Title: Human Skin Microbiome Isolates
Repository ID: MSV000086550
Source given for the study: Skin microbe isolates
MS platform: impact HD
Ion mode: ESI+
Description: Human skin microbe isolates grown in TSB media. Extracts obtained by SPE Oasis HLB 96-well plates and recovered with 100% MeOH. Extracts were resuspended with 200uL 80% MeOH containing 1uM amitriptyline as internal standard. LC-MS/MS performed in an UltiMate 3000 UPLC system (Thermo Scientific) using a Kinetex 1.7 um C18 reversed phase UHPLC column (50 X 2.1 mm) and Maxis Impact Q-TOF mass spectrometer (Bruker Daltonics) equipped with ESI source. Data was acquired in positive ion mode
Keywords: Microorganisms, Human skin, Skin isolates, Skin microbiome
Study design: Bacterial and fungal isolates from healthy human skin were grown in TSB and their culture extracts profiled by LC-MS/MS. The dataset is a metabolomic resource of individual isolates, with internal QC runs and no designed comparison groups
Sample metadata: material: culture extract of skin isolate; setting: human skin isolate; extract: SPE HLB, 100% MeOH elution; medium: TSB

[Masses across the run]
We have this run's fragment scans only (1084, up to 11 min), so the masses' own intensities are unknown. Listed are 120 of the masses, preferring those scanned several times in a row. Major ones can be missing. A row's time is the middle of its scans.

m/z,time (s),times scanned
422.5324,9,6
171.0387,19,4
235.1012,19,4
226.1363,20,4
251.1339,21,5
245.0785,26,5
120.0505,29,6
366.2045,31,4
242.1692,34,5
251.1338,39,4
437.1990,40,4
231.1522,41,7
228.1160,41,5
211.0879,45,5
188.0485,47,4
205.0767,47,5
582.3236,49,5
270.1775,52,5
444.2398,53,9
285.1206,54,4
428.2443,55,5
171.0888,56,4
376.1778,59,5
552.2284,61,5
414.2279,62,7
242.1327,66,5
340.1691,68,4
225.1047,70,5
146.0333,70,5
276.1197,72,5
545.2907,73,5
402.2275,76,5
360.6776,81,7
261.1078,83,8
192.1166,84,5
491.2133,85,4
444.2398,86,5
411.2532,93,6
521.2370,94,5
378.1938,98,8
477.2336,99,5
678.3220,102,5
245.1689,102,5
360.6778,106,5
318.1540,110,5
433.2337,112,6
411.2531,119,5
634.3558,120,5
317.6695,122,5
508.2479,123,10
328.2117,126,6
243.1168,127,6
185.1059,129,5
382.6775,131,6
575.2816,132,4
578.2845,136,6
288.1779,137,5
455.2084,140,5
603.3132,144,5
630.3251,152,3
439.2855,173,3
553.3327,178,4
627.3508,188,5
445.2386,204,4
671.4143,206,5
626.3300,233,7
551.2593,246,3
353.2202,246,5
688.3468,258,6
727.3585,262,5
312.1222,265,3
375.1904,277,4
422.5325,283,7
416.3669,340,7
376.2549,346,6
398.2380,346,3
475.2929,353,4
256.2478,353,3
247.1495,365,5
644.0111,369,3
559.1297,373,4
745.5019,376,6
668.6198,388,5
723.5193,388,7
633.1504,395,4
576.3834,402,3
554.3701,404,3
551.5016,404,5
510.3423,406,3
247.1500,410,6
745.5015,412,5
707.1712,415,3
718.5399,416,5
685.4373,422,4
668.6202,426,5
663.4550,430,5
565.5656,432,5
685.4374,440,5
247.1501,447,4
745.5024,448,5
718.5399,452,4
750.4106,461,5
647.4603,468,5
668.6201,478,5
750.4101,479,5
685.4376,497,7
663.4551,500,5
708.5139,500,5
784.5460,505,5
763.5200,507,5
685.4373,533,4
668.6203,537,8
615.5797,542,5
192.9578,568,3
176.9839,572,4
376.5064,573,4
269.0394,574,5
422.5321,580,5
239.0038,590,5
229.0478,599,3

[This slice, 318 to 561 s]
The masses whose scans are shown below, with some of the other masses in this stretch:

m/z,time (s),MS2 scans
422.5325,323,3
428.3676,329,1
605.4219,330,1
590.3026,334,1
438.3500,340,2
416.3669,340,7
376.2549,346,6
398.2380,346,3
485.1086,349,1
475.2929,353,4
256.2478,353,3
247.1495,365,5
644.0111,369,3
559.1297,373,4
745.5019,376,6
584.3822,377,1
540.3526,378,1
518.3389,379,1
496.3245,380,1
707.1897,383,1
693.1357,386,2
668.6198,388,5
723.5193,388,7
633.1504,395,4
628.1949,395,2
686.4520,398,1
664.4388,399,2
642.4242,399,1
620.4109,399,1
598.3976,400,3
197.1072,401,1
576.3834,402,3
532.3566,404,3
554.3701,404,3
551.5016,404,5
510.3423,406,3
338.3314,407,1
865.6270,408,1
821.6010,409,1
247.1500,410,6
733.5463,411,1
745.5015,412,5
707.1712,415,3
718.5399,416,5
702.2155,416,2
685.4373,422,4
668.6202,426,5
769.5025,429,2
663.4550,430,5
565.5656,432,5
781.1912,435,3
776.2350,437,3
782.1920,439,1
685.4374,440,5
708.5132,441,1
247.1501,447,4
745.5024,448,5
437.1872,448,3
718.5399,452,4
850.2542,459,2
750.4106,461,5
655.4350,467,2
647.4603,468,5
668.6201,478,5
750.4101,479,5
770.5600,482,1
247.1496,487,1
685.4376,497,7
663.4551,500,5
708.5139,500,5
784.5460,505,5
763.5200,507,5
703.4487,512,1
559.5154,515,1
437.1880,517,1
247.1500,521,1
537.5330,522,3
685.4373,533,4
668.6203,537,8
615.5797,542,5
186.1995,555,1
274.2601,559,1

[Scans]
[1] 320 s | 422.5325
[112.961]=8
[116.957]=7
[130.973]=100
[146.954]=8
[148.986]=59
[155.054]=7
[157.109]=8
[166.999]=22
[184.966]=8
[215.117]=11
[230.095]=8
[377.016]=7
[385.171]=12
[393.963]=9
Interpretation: Reads as inorganic or metal-containing ion. (p = 0.80)

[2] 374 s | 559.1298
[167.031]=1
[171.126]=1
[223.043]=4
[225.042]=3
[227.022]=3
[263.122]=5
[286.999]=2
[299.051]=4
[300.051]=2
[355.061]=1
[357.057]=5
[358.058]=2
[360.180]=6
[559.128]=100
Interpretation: Ion formula probably C26H25ClN6NaO3S+. This scan alone may not settle the call. (p = 0.69).
Chance of each structure for C26H25ClN6O3S [M+Na]+:
- N#CCCN(C1CCCC1)S(=O)(=O)c1ccc(Nc2ncc3c(n2)-c2ccc(Cl)cc2NC(=O)C3)cc1: 8%
- [C-]#[N+]CCN(C1CCCC1)S(=O)(=O)c1ccc(Nc2ncc3c(n2)-c2ccc(Cl)cc2NC(=O)C3)cc1: 3%
- none of these: 89%
Assigned peaks:
- 223.043: C11H11O3S+
- 300.051: C13H12ClN3NaO2+
- 559.128: C26H25ClN6NaO3S+ (precursor)

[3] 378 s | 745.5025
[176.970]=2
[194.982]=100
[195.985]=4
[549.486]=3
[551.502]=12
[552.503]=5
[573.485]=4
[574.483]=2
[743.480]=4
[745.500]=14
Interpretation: Ion formula probably C38H75NaO10P+.

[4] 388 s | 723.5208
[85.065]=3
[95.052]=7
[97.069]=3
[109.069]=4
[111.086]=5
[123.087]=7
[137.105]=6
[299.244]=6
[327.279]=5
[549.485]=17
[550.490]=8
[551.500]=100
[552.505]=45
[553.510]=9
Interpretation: The ion is C38H76O10P+.

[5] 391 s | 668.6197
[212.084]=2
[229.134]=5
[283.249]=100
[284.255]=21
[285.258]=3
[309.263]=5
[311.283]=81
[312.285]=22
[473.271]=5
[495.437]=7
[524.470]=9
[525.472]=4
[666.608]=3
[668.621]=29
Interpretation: Ion formula probably C41H82NO5+. This scan alone may not settle the call.

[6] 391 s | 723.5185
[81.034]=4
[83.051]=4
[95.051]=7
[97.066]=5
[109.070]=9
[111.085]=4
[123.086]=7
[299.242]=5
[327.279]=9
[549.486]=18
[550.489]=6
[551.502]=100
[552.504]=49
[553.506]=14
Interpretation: Ion formula probably C38H76O10P+.
Assigned peaks:
- 549.486: C35H65O4+
- 551.502: C35H67O4+ loss of C3H9O6P

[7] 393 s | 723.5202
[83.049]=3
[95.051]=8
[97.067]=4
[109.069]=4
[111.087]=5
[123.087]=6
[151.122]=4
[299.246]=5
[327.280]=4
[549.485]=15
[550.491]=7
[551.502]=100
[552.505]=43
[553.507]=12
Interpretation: Ion formula probably C38H76O10P+.
Assigned peaks:
- 551.502: C35H67O4+ loss of C3H9O6P

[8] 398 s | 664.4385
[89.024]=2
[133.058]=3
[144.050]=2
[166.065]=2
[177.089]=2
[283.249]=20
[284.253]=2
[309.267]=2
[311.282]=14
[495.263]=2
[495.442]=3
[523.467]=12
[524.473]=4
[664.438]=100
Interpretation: By mass alone: 166.065 C12H8N+, 89.024 C3H5O3+.

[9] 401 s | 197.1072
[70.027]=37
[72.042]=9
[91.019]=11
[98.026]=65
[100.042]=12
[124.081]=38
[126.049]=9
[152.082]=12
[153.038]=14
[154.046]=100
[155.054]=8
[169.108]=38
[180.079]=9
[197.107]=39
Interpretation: Unknown.

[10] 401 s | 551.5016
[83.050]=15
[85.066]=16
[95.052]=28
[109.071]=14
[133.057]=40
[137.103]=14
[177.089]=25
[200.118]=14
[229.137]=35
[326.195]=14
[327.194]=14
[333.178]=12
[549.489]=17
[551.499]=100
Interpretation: By mass alone: 83.050 C5H7O+.

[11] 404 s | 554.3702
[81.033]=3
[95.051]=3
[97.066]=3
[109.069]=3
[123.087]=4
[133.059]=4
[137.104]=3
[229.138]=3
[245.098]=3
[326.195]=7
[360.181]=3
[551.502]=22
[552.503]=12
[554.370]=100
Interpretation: By mass alone: 81.033 C5H5O+.

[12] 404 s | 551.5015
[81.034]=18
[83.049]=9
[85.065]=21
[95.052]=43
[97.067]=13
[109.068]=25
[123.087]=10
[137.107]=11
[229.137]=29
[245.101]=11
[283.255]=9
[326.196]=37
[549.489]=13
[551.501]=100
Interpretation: By mass alone: 137.107 C8H13N2+, 85.065 C5H9O+, 83.049 C5H7O+.

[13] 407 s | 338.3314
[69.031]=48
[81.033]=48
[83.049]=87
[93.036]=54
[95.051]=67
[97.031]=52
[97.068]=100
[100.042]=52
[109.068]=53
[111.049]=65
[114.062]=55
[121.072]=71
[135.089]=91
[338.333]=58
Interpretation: By mass alone: 83.049 C5H7O+, 81.033 C5H5O+.

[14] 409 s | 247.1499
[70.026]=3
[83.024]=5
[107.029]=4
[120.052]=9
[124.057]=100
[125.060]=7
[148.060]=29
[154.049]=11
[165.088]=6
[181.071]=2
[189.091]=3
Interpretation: No confident match or formula.

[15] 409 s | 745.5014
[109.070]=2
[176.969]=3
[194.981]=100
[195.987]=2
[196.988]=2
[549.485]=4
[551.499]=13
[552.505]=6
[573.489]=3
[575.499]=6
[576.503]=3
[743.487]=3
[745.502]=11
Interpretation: Ion formula probably C38H75NaO10P+.
Assigned peaks:
- 551.499: C33H68NaO4+ loss of C5H7O6P
- 745.502: C38H75NaO10P+ (precursor)

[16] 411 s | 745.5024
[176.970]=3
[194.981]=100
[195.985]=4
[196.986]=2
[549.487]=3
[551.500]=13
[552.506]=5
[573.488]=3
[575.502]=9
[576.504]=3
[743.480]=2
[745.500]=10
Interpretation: Ion formula probably C38H75NaO10P+. Another ion of the same compound would help confirm this. (p = 0.56).
Assigned peaks:
- 551.500: C33H68NaO4+ loss of C5H7O6P
- 745.500: C38H75NaO10P+ (precursor)

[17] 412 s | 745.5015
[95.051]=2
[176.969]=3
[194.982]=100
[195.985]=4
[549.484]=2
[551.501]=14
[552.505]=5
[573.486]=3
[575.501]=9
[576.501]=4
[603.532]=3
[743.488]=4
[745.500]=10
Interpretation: Ion formula probably C38H75NaO10P+.
Assigned peaks:
- 575.501: C35H68NaO4+ loss of C3H7O6P
- 745.500: C38H75NaO10P+ (precursor)

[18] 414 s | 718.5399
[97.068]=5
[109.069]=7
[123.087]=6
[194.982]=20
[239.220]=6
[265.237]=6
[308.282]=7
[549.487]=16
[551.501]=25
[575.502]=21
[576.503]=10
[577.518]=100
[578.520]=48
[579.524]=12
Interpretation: [M+H]+ of PE 34:1, C39H76NO8P (rule-based lipid annotation).
Assigned peaks:
- 549.487: C35H65O4+ loss of C4H12NO4P
- 575.502: C37H67O4+
- 577.518: C37H69O4+ loss of C2H8NO4P

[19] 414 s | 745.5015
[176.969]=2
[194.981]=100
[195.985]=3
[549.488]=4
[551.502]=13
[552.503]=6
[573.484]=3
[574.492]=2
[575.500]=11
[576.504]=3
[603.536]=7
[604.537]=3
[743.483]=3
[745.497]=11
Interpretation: Ion formula probably C38H75NaO10P+.
Assigned peaks:
- 575.500: C35H68NaO4+ loss of C3H7O6P
- 745.497: C38H75NaO10P+ (precursor)

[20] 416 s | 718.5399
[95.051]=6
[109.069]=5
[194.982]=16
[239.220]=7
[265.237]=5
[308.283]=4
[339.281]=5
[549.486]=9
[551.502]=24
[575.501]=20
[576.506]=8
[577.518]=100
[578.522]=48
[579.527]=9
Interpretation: Level 3: PE 34:1 | C39H76NO8P | [M+H]+.
Assigned peaks:
- 551.502: C35H67O4+ loss of C4H10NO4P
- 577.518: C37H69O4+ loss of C2H8NO4P

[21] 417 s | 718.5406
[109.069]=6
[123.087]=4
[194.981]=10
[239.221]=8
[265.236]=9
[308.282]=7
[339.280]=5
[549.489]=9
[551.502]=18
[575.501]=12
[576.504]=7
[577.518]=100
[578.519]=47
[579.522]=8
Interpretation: Fragments are those of a phosphatidylethanolamine. Mass fits PE 34:1, C39H76NO8P, as [M+H]+. Sum composition; the individual chains are not resolved.
Assigned peaks:
- 549.489: C35H65O4+ loss of C4H12NO4P
- 551.502: C35H67O4+ loss of C4H10NO4P
- 577.518: C37H69O4+ loss of C2H8NO4P

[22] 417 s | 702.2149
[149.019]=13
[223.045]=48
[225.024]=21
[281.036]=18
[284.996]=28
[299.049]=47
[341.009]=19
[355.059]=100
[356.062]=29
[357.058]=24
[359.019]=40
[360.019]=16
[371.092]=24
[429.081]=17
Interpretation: Ion C30H35F3N3O13+; neutral C30H34F3N3O13, RDBE 14; structure open.
Assigned peaks:
- 223.045: C7H11O8+
- 225.024: C6H9O9+

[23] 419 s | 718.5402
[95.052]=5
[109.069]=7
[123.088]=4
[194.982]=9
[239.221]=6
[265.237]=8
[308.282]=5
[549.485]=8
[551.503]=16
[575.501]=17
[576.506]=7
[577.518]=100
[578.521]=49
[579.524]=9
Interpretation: [M+H]+ of PE 34:1, C39H76NO8P (rule-based lipid annotation).
Assigned peaks:
- 551.503: C35H67O4+ loss of C4H10NO4P
- 577.518: C37H69O4+ loss of C2H8NO4P

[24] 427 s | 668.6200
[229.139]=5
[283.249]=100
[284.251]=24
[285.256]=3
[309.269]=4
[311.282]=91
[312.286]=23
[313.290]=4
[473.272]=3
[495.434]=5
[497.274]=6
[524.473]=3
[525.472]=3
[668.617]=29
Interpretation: Ion formula probably C41H82NO5+. The call may need more than this one scan.

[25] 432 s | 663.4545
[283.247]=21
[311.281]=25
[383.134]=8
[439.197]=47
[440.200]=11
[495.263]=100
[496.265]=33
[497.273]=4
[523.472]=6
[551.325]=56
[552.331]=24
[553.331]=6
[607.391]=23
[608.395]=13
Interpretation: The ion is C42H64O4P+. This scan alone may not settle the call.

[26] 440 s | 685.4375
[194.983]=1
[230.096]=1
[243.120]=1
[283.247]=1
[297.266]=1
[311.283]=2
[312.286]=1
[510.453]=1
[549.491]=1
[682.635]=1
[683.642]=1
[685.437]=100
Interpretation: Ion formula probably C37H67O7P2+. This scan alone may not settle the call.

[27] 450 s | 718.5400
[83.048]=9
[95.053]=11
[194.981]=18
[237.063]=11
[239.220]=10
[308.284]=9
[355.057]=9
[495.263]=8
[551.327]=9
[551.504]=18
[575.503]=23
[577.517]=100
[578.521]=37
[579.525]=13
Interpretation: [M+H]+ of PE 34:1, C39H76NO8P (rule-based lipid annotation).
Assigned peaks:
- 83.048: C5H7O+
- 237.063: C11H11NO5+•
- 551.504: C35H67O4+ loss of C4H10NO4P
- 575.503: C37H67O4+
- 577.517: C37H69O4+ loss of C2H8NO4P

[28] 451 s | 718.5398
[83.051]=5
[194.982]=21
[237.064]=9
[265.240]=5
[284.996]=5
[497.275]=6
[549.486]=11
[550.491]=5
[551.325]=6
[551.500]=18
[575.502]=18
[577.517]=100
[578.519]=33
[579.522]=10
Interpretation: Fragments are those of a phosphatidylethanolamine. Mass fits PE 34:1, C39H76NO8P, as [M+H]+.
Assigned peaks:
- 549.486: C35H65O4+ loss of C4H12NO4P
- 575.502: C37H67O4+

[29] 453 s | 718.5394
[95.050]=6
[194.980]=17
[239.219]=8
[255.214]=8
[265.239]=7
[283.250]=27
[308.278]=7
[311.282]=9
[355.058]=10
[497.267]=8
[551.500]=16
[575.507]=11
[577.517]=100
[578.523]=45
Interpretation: Fragments are those of a phosphatidylethanolamine. Mass fits PE 34:1, C39H76NO8P, as [M+H]+. Sum composition; the individual chains are not resolved.
Assigned peaks:
- 577.517: C37H69O4+ loss of C2H8NO4P

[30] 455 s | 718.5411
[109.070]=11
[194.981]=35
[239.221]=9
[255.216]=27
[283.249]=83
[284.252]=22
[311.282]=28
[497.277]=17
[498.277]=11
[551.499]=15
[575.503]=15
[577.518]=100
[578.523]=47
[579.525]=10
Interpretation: Fragments are those of a phosphatidylethanolamine. Mass fits PE 34:1, C39H76NO8P, as [M+H]+.
Assigned peaks:
- 575.503: C37H67O4+
- 577.518: C37H69O4+ loss of C2H8NO4P

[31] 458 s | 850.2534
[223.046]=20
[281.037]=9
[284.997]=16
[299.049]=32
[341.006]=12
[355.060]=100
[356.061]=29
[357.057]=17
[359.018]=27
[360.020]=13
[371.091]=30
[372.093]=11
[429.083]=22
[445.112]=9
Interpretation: Ion formula probably C42H44NO18+. Another ion of the same compound would help confirm this. (p = 0.77).
Assigned peaks:
- 223.046: C7H11O8+
- 371.091: C23H15O5+
- 429.083: C21H17O10+
- 445.112: C22H21O10+

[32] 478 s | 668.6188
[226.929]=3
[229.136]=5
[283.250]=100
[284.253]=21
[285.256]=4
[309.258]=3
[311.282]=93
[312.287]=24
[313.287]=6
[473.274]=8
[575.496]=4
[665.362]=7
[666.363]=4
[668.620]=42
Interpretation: Tentative formulas, best first: C41H82NO5+, score 0.49.

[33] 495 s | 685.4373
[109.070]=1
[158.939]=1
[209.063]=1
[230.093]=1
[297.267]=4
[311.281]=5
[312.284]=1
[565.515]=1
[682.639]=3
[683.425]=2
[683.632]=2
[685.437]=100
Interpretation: The ion is C42H63NaO4P+. Another ion of the same compound would help confirm this.

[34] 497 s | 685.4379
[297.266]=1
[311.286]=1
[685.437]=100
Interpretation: The ion is C42H63NaO4P+. Another ion of the same compound would help confirm this.

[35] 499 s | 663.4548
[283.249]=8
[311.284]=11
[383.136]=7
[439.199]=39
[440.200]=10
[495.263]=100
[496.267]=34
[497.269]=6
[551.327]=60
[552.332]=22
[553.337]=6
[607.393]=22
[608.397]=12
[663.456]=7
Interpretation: Tris(2,4-di-tert-butylphenyl)phosphate, C42H63O4P, [M+H]+, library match (level 2). SMILES CC(C)(C)c1ccc(OP(=O)(Oc2ccc(C(C)(C)C)cc2C(C)(C)C)Oc2ccc(C(C)(C)C)cc2C(C)(C)C)c(C(C)(C)C)c1.
Assigned peaks:
- 551.327: C34H48O4P+ loss of C8H16
- 607.393: C38H56O4P+ loss of C4H8
- 663.456: C42H64O4P+ (precursor)

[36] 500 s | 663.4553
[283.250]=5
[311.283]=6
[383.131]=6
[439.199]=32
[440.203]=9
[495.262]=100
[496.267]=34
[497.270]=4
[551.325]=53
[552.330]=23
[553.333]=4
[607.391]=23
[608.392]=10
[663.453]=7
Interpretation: The ion is C42H64O4P+. This scan alone may not settle the call.

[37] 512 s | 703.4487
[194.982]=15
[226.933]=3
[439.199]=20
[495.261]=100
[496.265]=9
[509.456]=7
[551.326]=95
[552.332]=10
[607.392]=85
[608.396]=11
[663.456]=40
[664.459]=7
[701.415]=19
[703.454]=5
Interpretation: Ion formula probably C42H65NaO5P+. (p = 0.87).
Assigned peaks:
- 194.982: C6H5NaO4P+
- 551.326: C32H49NaO4P+ loss of C10H16O
- 607.392: C38H56O4P+ loss of C4H9NaO
- 663.456: C42H64O4P+ loss of HNaO
- 703.454: C42H65NaO5P+ (precursor)

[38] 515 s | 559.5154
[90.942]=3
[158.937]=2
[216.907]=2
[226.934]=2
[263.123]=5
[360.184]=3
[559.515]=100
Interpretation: Reads as inorganic or metal-containing ion. This scan alone may not settle the call. (p = 0.78)

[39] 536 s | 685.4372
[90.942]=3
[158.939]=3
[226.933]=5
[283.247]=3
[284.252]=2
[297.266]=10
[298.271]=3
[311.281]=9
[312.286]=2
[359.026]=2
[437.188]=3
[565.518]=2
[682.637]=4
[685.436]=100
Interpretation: Ion formula probably C42H63NaO4P+. Another ion of the same compound would help confirm this.

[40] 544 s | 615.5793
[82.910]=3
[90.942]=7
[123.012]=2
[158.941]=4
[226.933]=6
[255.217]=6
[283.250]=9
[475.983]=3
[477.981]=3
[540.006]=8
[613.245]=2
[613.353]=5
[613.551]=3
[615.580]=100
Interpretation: Reads as inorganic or metal-containing ion. This scan alone may not settle the call. (p = 0.78)

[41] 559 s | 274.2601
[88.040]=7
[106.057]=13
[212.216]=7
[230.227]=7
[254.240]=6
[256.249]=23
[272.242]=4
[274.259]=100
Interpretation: Neutral losses: H2O to 256.249.

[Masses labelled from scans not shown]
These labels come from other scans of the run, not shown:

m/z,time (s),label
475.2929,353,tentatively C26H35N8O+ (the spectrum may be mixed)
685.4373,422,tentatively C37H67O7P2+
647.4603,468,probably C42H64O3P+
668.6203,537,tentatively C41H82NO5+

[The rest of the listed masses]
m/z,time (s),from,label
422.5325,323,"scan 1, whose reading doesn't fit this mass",unlabelled
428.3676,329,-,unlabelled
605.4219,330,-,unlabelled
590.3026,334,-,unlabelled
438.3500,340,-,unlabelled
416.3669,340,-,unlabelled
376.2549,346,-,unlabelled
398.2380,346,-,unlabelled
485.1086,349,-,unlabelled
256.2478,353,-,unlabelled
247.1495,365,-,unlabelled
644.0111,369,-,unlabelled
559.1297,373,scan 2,tentatively C26H25ClN6NaO3S+
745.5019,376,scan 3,tentatively C38H75NaO10P+
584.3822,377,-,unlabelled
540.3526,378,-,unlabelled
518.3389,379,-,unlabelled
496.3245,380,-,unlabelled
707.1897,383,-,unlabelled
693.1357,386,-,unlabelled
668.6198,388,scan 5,tentatively C41H82NO5+
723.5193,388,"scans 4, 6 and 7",probably C38H76O10P+
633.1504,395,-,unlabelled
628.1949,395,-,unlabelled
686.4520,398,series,"probably a PEG-type polymer or detergent, in a series with steps of C2H4O"
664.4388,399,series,"probably a PEG-type polymer or detergent, in a series with steps of C2H4O"
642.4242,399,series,"probably a PEG-type polymer or detergent, in a series with steps of C2H4O"
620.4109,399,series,"probably a PEG-type polymer or detergent, in a series with steps of C2H4O"
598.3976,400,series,"probably a PEG-type polymer or detergent, in a series with steps of C2H4O"
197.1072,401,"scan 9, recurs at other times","unlabelled (perhaps background, or a peak's tail)"
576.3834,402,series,"probably a PEG-type polymer or detergent, in a series with steps of C2H4O"
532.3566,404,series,"probably a PEG-type polymer or detergent, in a series with steps of C2H4O"
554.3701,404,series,"probably a PEG-type polymer or detergent, in a series with steps of C2H4O"
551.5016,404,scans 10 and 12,unlabelled
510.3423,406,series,"probably a PEG-type polymer or detergent, in a series with steps of C2H4O"
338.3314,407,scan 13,unlabelled
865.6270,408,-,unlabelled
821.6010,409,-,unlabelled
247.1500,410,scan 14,unlabelled
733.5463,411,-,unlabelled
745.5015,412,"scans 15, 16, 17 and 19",tentatively C38H75NaO10P+
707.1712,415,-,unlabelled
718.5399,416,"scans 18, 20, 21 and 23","PE 34:1, C39H76NO8P [M+H]+"
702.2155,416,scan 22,C30H35F3N3O13+
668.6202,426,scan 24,tentatively C41H82NO5+
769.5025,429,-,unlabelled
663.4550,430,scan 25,probably C42H64O4P+
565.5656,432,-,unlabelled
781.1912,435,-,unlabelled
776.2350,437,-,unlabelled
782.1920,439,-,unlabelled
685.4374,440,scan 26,tentatively C37H67O7P2+
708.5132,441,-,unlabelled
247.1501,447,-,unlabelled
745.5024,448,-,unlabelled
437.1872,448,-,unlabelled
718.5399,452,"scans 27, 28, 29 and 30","PE 34:1, C39H76NO8P [M+H]+"
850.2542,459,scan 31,tentatively C42H44NO18+
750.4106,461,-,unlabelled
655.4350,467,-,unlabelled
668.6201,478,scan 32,unlabelled
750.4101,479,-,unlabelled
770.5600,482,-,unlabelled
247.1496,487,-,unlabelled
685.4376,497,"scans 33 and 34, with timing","probably [M+Na]+ of the molecule that gives 663.4551 (putatively Tris(2,4-di-tert-butylphenyl)phosphate), usually a lab contaminant"
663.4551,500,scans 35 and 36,"putatively Tris(2,4-di-tert-butylphenyl)phosphate, C42H63O4P [M+H]+, usually a lab contaminant"
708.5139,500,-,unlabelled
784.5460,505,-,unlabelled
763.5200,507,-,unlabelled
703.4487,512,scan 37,tentatively C42H65NaO5P+
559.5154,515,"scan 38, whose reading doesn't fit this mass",unlabelled
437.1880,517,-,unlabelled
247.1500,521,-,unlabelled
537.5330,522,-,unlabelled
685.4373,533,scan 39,tentatively C42H63NaO4P+
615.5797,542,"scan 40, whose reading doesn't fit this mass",unlabelled
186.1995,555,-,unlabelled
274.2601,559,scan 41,unlabelled

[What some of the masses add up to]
- At 500 s, 2 masses probably come from one molecule, putatively Tris(2,4-di-tert-butylphenyl)phosphate (C42H63O4P), usually a lab contaminant: 663.4551 [M+H]+ and 685.4376 [M+Na]+.